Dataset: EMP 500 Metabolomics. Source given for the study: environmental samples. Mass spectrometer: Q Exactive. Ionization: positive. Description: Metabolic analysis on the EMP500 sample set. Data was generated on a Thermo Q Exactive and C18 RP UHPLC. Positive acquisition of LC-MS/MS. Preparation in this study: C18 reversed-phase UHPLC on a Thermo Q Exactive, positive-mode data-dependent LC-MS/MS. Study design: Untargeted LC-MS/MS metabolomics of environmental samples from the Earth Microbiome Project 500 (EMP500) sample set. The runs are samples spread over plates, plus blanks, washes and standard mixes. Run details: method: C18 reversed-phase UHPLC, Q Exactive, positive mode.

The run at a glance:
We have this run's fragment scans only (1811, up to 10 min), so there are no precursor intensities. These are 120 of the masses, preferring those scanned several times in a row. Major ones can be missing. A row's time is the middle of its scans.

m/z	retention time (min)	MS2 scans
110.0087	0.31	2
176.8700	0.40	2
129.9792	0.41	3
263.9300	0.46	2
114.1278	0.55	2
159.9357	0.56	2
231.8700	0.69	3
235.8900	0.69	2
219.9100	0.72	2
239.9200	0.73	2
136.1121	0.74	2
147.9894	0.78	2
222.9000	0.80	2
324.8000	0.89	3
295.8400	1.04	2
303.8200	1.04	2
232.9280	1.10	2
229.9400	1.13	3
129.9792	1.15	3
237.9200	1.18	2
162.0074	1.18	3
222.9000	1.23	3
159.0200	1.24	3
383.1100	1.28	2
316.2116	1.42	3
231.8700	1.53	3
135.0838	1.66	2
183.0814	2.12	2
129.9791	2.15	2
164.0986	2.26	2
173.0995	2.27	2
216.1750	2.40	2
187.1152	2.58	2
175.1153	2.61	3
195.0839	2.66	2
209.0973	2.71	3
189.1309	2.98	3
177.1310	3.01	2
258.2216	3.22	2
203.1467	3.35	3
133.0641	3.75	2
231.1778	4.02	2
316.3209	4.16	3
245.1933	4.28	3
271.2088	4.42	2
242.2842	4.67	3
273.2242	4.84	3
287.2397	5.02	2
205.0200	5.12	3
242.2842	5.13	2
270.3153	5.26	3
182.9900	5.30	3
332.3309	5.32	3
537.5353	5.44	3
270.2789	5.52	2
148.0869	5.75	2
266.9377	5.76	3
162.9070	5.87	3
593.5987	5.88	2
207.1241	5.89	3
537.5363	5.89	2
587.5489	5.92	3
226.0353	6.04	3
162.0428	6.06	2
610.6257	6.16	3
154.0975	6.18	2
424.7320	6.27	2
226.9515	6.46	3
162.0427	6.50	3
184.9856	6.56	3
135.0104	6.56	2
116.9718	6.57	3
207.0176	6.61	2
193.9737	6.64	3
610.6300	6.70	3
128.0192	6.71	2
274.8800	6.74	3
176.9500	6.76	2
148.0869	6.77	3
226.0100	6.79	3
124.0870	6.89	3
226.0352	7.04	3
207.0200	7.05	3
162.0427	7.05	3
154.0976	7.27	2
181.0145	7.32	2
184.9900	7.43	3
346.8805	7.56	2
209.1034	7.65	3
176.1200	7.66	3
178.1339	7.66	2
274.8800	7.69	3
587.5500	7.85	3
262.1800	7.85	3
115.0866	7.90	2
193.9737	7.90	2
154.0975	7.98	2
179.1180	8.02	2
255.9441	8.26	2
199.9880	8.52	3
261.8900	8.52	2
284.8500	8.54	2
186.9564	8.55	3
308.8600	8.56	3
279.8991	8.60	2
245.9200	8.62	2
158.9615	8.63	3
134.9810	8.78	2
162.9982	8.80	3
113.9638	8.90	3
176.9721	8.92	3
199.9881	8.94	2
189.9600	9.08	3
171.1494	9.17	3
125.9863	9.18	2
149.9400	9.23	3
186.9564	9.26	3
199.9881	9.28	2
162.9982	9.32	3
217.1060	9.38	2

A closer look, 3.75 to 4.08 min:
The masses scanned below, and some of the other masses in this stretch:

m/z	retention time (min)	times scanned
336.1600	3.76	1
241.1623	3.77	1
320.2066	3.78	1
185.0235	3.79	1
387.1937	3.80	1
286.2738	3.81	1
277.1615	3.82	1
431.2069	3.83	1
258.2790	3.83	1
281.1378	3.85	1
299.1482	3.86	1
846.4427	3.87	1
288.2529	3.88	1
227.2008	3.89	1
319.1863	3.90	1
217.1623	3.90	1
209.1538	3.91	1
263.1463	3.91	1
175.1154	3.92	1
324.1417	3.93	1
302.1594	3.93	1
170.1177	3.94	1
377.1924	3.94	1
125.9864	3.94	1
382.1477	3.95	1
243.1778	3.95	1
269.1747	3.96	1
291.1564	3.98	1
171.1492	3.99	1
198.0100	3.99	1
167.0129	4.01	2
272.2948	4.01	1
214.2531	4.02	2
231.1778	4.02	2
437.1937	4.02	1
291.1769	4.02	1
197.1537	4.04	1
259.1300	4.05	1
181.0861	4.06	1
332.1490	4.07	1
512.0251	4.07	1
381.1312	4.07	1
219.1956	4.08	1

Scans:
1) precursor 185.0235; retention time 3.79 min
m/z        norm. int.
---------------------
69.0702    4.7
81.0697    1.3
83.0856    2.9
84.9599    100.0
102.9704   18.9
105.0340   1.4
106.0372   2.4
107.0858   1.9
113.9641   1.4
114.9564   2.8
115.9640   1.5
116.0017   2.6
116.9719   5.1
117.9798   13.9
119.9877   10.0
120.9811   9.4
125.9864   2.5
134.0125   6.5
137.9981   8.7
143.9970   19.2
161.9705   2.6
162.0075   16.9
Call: Reads as calcium adduct ion (CaC5H9N2O3+).

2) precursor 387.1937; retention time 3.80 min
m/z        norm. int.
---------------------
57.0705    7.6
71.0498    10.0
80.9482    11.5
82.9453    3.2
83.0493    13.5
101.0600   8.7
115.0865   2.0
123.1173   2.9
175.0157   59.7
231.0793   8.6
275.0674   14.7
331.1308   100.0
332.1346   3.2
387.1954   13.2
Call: Ion formula probably C21H27N2O5+.
Fragment ions: 387.1954: C21H27N2O5+ precursor; 331.1308: C17H19N2O5+ loss of C4H8; 275.0674: C13H11N2O5+ loss of C8H16; 101.0600: C5H9O2+; 83.0493: C5H7O+; 71.0498: C4H7O+; 57.0705: C4H9+

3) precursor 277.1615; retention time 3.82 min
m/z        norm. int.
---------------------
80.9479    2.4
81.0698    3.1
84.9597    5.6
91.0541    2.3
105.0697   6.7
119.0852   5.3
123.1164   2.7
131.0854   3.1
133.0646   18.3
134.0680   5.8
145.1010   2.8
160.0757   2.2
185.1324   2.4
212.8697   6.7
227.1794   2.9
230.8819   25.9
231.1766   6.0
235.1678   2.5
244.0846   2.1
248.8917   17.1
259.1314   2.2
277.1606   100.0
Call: Ion formula probably C15H26NaOS+. Another ion of the same compound would help confirm this.

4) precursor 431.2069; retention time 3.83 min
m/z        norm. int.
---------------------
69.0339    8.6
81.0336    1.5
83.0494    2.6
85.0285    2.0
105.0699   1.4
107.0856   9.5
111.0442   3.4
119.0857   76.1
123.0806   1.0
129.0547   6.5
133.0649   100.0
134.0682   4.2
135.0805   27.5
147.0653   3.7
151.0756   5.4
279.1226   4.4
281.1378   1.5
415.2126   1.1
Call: Ion formula probably C24H31O7+.
Fragment ions: 279.1226: C15H19O5+ loss of C9H12O2; 151.0756: C9H11O2+; 135.0805: C9H11O+; 133.0649: C9H9O+; 129.0547: C6H9O3+; 119.0857: C9H11+; 107.0856: C8H11+; 69.0339: C4H5O+

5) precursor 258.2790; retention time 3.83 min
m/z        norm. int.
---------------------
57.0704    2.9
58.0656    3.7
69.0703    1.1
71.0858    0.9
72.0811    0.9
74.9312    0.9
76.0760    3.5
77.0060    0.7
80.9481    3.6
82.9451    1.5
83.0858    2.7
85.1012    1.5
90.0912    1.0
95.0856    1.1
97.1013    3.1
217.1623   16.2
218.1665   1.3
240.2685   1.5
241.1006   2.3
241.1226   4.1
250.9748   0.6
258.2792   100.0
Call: Composition C16H36NO+; not identified further.

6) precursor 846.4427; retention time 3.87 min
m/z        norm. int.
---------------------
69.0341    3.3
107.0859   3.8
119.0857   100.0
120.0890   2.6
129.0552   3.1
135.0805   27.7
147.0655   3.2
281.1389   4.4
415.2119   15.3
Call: Ion formula probably C48H64NO12+. Another ion of the same compound would help confirm this.
Fragment ions: 415.2119: C24H31O6+; 281.1389: C15H21O5+; 135.0805: C9H11O+; 119.0857: C9H11+

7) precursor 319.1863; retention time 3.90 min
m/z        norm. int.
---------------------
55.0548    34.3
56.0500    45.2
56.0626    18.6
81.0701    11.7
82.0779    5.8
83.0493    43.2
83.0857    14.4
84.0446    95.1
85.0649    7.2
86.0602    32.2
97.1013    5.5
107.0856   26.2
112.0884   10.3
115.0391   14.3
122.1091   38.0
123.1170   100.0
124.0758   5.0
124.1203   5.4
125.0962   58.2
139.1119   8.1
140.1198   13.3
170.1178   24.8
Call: Ion formula probably C14H27N2O6+. Another ion of the same compound would help confirm this.
Fragment ions: 170.1178: C9H16NO2+ loss of C5H11NO4; 139.1119: C9H15O+ loss of C5H12N2O5; 125.0962: C8H13O+ loss of C6H14N2O5; 124.0758: C7H10NO+ loss of C7H17NO5; 123.1170: C9H15+ loss of C5H12N2O6; 115.0391: C5H7O3+; 107.0856: C8H11+; 97.1013: C7H13+; 86.0602: C4H8NO+; 85.0649: C5H9O+; 84.0446: C4H6NO+; 83.0857: C6H11+; 83.0493: C5H7O+; 81.0701: C6H9+; 56.0500: C3H6N+; 55.0548: C4H7+

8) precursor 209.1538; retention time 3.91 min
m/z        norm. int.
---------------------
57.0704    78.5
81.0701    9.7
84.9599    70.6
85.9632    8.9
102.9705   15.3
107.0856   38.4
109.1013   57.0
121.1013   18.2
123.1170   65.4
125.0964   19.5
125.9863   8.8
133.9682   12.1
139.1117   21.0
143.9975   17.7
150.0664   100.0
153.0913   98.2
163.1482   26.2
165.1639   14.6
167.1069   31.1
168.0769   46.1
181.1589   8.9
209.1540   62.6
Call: Composition C13H21O2+; not identified further.
Fragment ions: 209.1540: C13H21O2+ precursor; 181.1589: C12H21O+ loss of CO; 167.1069: C10H15O2+ loss of C3H6; 165.1639: C12H21+ loss of CO2; 163.1482: C12H19+ loss of CH2O2; 153.0913: C9H13O2+ loss of C4H8; 139.1117: C9H15O+ loss of C4H6O; 125.0964: C8H13O+ loss of C5H8O; 123.1170: C9H15+ loss of C4H6O2; 121.1013: C9H13+ loss of C4H8O2; 109.1013: C8H13+ loss of C5H8O2; 107.0856: C8H11+ loss of C5H10O2; 81.0701: C6H9+ loss of C7H12O2; 57.0704: C4H9+ loss of C9H12O2

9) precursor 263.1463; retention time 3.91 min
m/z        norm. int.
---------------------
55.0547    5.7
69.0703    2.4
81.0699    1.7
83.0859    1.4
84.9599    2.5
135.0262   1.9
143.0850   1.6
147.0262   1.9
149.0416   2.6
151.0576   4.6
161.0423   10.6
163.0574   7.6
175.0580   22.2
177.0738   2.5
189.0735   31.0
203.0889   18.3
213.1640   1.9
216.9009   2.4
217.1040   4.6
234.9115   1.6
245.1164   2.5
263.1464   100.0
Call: C16H23OS+; most likely C16H22OS as [M+H]+. No structure assigned.
Fragment ions: 263.1464: C16H23OS+ precursor; 217.1040: C14H17S+ loss of C2H6O; 213.1640: C16H21+ loss of H2OS; 203.0889: C13H15S+ loss of C3H8O; 189.0735: C12H13S+ loss of C4H10O; 177.0738: C11H13S+ loss of C5H10O; 175.0580: C11H11S+ loss of C5H12O; 163.0574: C10H11S+ loss of C6H12O; 161.0423: C10H9S+ loss of C6H14O; 151.0576: C9H11S+ loss of C7H12O; 149.0416: C9H9S+ loss of C7H14O; 147.0262: C9H7S+ loss of C7H16O; 143.0850: C11H11+ loss of C5H12OS; 135.0262: C8H7S+ loss of C8H16O; 83.0859: C6H11+ loss of C10H12OS; 81.0699: C6H9+ loss of C10H14OS; 69.0703: C5H9+ loss of C11H14OS; 55.0547: C4H7+
Chance of each structure for C16H22OS [M+H]+: CC1(C)CCCC2(C)c3ccccc3S(=O)CC12 (in silico): 0.11; other: 0.89

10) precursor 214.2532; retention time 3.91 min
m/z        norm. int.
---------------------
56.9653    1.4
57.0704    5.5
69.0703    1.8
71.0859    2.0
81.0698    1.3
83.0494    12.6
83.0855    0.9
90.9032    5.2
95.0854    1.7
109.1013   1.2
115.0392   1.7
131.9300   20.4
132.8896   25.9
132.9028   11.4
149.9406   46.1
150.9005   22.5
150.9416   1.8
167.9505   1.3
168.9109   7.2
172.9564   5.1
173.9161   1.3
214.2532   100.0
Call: Ion formula probably C14H32N+. Some main peaks are unassigned, so the spectrum may be mixed.

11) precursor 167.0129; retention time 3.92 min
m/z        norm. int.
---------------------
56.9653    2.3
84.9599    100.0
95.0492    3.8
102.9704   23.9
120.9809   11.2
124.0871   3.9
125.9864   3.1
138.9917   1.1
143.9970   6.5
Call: Likely inorganic or metal-containing ion.

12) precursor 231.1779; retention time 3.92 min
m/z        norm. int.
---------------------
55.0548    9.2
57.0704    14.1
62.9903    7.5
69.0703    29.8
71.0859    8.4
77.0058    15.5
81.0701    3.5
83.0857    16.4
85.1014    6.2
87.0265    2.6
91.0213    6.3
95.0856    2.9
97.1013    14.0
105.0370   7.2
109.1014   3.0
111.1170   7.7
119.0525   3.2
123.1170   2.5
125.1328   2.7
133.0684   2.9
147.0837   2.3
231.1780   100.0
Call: C13H27OS+; most likely C13H26OS as [M+H]+. No structure assigned.
Fragment ions: 231.1780: C13H27OS+ precursor; 147.0837: C7H15OS+ loss of C6H12; 133.0684: C6H13OS+ loss of C7H14; 125.1328: C9H17+ loss of C4H10OS; 123.1170: C9H15+; 119.0525: C5H11OS+ loss of C8H16; 111.1170: C8H15+ loss of C5H12OS; 109.1014: C8H13+; 105.0370: C4H9OS+ loss of C9H18; 97.1013: C7H13+ loss of C6H14OS; 95.0856: C7H11+; 91.0213: C3H7OS+ loss of C10H20; 87.0265: C4H7S+ loss of C9H20O; 85.1014: C6H13+ loss of C7H14OS; 83.0857: C6H11+ loss of C7H16OS; 81.0701: C6H9+; 77.0058: C2H5OS+ loss of C11H22; 71.0859: C5H11+ loss of C8H16OS; 69.0703: C5H9+ loss of C8H18OS; 62.9903: CH3OS+ loss of C12H24; 57.0704: C4H9+ loss of C9H18OS; 55.0548: C4H7+ loss of C9H20OS
Chance of each structure for C13H26OS [M+H]+: 1-sulfinyltridecane, CCCCCCCCCCCCC=S=O: 0.11; other: 0.89

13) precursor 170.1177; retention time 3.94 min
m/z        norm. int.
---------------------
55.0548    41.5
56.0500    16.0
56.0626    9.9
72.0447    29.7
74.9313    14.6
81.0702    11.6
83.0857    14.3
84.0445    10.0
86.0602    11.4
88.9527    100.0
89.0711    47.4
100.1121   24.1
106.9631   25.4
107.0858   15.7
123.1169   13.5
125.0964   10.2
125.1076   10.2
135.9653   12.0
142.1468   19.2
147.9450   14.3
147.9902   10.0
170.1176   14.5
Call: C9H16NO2+; most likely C9H15NO2 as [M+H]+. No structure assigned. Some main peaks are unassigned, so the spectrum may be mixed.

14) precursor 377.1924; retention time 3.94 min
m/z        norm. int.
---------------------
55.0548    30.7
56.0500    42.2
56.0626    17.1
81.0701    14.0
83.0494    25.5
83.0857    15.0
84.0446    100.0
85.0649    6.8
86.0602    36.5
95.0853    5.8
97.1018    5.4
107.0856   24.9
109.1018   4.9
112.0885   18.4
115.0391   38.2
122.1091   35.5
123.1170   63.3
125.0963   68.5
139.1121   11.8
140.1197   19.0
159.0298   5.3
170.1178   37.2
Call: Ion formula probably C19H30NaO6+. This scan alone may not settle the call.
Fragment ions: 159.0298: C6H7O5+; 139.1121: C9H15O+; 125.0963: C8H13O+; 123.1170: C9H15+; 115.0391: C5H7O3+; 109.1018: C8H13+; 107.0856: C8H11+; 97.1018: C7H13+; 95.0853: C7H11+; 85.0649: C5H9O+; 83.0857: C6H11+; 83.0494: C5H7O+; 81.0701: C6H9+; 55.0548: C4H7+

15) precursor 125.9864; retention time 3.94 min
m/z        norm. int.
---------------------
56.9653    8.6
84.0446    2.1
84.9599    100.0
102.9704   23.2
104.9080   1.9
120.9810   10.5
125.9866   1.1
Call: Reads as calcium adduct ion (CaC3H4NO2+).

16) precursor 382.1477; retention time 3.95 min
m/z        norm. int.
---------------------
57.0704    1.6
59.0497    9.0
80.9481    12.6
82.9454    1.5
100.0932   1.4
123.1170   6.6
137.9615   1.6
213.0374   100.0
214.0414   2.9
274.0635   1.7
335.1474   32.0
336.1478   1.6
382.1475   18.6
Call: Small ions: 123.1170 C9H15+, 59.0497 C3H7O+. No formula scored well. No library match.

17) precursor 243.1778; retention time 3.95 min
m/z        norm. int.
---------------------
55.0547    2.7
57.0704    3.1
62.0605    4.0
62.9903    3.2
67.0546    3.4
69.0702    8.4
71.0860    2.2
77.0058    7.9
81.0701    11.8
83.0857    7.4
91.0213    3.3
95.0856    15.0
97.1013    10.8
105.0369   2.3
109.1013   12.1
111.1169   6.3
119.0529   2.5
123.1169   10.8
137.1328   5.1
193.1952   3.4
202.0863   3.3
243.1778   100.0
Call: C14H27OS+; most likely C14H26OS as [M+H]+. No structure assigned. This scan alone may not settle the call.
Fragment ions: 243.1778: C14H27OS+ precursor; 193.1952: C14H25+ loss of H2OS; 137.1328: C10H17+ loss of C4H10OS; 123.1169: C9H15+ loss of C5H12OS; 119.0529: C5H11OS+ loss of C9H16; 111.1169: C8H15+ loss of C6H12OS; 109.1013: C8H13+ loss of C6H14OS; 105.0369: C4H9OS+ loss of C10H18; 97.1013: C7H13+ loss of C7H14OS; 95.0856: C7H11+ loss of C7H16OS; 91.0213: C3H7OS+ loss of C11H20; 83.0857: C6H11+ loss of C8H16OS; 81.0701: C6H9+ loss of C8H18OS; 77.0058: C2H5OS+ loss of C12H22; 71.0860: C5H11+ loss of C9H16OS; 69.0702: C5H9+ loss of C9H18OS; 67.0546: C5H7+ loss of C9H20OS; 62.9903: CH3OS+ loss of C13H24; 57.0704: C4H9+ loss of C10H18OS; 55.0547: C4H7+ loss of C10H20OS

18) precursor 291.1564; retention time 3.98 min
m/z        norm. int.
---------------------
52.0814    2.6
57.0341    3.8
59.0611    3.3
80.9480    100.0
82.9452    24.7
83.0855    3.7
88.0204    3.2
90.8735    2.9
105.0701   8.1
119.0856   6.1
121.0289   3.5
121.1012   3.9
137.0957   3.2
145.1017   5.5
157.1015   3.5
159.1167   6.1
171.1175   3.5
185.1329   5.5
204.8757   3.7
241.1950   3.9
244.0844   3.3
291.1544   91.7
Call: Small ions: 119.0856 C9H11+, 105.0701 C8H9+. No formula scored well. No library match.

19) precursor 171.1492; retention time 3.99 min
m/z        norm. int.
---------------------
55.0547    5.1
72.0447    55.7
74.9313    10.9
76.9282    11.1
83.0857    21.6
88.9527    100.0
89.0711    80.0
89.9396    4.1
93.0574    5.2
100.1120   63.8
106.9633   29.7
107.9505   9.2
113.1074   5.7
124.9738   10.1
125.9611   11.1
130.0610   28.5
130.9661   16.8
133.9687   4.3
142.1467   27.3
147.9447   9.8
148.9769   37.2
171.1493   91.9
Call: C9H19N2O+; most likely C9H18N2O as [M+H]+. No structure assigned.

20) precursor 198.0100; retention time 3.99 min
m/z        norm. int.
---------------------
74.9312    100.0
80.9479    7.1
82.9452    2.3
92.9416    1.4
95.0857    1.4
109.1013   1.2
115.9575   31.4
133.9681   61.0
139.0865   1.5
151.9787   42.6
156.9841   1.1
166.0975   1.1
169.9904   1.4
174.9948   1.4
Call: Likely inorganic or metal-containing ion.

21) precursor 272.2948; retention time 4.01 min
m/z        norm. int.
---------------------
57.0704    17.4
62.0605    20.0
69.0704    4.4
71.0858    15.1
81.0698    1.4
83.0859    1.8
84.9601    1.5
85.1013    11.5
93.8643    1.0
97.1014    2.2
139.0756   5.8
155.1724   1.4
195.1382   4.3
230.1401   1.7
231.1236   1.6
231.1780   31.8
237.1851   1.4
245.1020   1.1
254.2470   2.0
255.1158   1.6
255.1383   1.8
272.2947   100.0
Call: Ion formula probably C17H38NO+.
Fragment ions: 272.2947: C17H38NO+ precursor; 97.1014: C7H13+; 85.1013: C6H13+ loss of C11H25NO; 83.0859: C6H11+; 81.0698: C6H9+; 71.0858: C5H11+; 69.0704: C5H9+; 62.0605: C2H8NO+; 57.0704: C4H9+

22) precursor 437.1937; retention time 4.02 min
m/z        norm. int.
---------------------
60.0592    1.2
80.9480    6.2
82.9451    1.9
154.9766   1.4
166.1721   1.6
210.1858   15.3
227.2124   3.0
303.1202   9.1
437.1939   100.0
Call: Composition C24H30NaO6+; not identified further. This scan alone may not settle the call.

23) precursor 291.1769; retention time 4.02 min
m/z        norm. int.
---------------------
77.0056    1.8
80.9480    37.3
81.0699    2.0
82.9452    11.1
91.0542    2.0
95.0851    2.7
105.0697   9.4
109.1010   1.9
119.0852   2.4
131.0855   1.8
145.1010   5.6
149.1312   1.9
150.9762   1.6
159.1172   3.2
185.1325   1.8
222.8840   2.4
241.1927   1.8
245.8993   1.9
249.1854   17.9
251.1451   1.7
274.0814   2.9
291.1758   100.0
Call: Small ions: 159.1172 C12H15+, 145.1010 C11H13+, 119.0852 C9H11+, 109.1010 C8H13+, 105.0697 C8H9+, 95.0851 C7H11+, 91.0542 C7H7+, 81.0699 C6H9+. No formula scored well. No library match.

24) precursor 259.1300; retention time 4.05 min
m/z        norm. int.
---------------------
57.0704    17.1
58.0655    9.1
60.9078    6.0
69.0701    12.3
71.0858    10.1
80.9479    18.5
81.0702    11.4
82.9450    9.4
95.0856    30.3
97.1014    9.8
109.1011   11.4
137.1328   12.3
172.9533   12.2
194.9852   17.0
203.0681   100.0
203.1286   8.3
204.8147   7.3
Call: Mass differences fit C4H8 to 203.0681. Formula candidates: C12H23N2S2+ 0.62. If right, neutral C12H22N2S2, [M+H]+. If C12H23N2S2+: peaks explained: 203.0681 C8H15N2S2+, 137.1328 C10H17+, 109.1011 C8H13+, 97.1014 C7H13+, 95.0856 C7H11+, 81.0702 C6H9+, 71.0858 C5H11+, 69.0701 C5H9+, 58.0655 C3H8N+, 57.0704 C4H9+. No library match.

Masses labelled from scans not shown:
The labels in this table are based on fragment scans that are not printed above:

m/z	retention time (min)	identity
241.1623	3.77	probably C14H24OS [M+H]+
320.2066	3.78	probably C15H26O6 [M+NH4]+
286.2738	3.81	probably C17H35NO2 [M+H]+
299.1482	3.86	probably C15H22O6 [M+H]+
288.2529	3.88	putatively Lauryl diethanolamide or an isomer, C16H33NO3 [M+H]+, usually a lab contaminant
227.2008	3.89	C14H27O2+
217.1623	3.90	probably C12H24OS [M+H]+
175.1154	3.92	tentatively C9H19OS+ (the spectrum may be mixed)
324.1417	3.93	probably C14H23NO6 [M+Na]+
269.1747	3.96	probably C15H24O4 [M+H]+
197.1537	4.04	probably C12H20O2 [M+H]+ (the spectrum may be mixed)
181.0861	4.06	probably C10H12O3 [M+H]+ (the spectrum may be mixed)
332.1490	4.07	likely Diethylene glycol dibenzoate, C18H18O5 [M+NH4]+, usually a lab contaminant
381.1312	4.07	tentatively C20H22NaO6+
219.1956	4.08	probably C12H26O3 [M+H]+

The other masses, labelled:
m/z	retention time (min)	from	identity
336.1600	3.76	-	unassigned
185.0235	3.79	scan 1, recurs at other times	probably a calcium adduct ion (perhaps background, or a peak's tail)
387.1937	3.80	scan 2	tentatively C21H27N2O5+
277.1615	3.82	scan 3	tentatively C15H26NaOS+
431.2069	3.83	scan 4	tentatively C24H31O7+
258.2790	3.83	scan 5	probably C16H36NO+
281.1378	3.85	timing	probably [M+H-H2O]+ of the molecule that gives 299.1482 (C15H22O6)
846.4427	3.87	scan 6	tentatively C48H64NO12+
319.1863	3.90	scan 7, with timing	probably [M+NH4]+ of the molecule that gives 324.1417 (C14H23NO6)
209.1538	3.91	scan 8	C13H21O2+
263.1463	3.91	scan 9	probably C16H22OS [M+H]+
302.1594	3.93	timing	probably [M+H]+ of the molecule that gives 324.1417 (C14H23NO6)
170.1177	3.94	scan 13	probably C9H15NO2 [M+H]+ (the spectrum may be mixed)
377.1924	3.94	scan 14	tentatively C19H30NaO6+
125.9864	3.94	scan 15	probably a calcium adduct ion
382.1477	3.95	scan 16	unassigned
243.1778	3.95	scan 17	probably C14H26OS [M+H]+
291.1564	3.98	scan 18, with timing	probably [M+Na]+ of the molecule that gives 269.1747 (C15H24O4)
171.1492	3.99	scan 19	probably C9H18N2O [M+H]+
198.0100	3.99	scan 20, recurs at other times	probably an inorganic or metal-containing ion (perhaps background, or a peak's tail)
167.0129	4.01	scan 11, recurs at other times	probably an inorganic or metal-containing ion (perhaps background, or a peak's tail)
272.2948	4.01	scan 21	tentatively C17H38NO+
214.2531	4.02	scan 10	tentatively C14H32N+ (the spectrum may be mixed)
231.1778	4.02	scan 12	probably C13H26OS [M+H]+
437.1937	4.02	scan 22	probably C24H30NaO6+
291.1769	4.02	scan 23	unassigned
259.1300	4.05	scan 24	unassigned
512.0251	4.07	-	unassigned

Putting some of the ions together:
- At 3.86 min, 2 masses probably come from one molecule, C15H22O6: 299.1482 [M+H]+ and 281.1378 [M+H-H2O]+.
- At 3.93 min, 3 masses probably come from one molecule, C14H23NO6: 324.1417 [M+Na]+, 302.1594 [M+H]+ and 319.1863 [M+NH4]+.
- At 3.96 min, 2 masses probably come from one molecule, C15H24O4: 269.1747 [M+H]+ and 291.1564 [M+Na]+.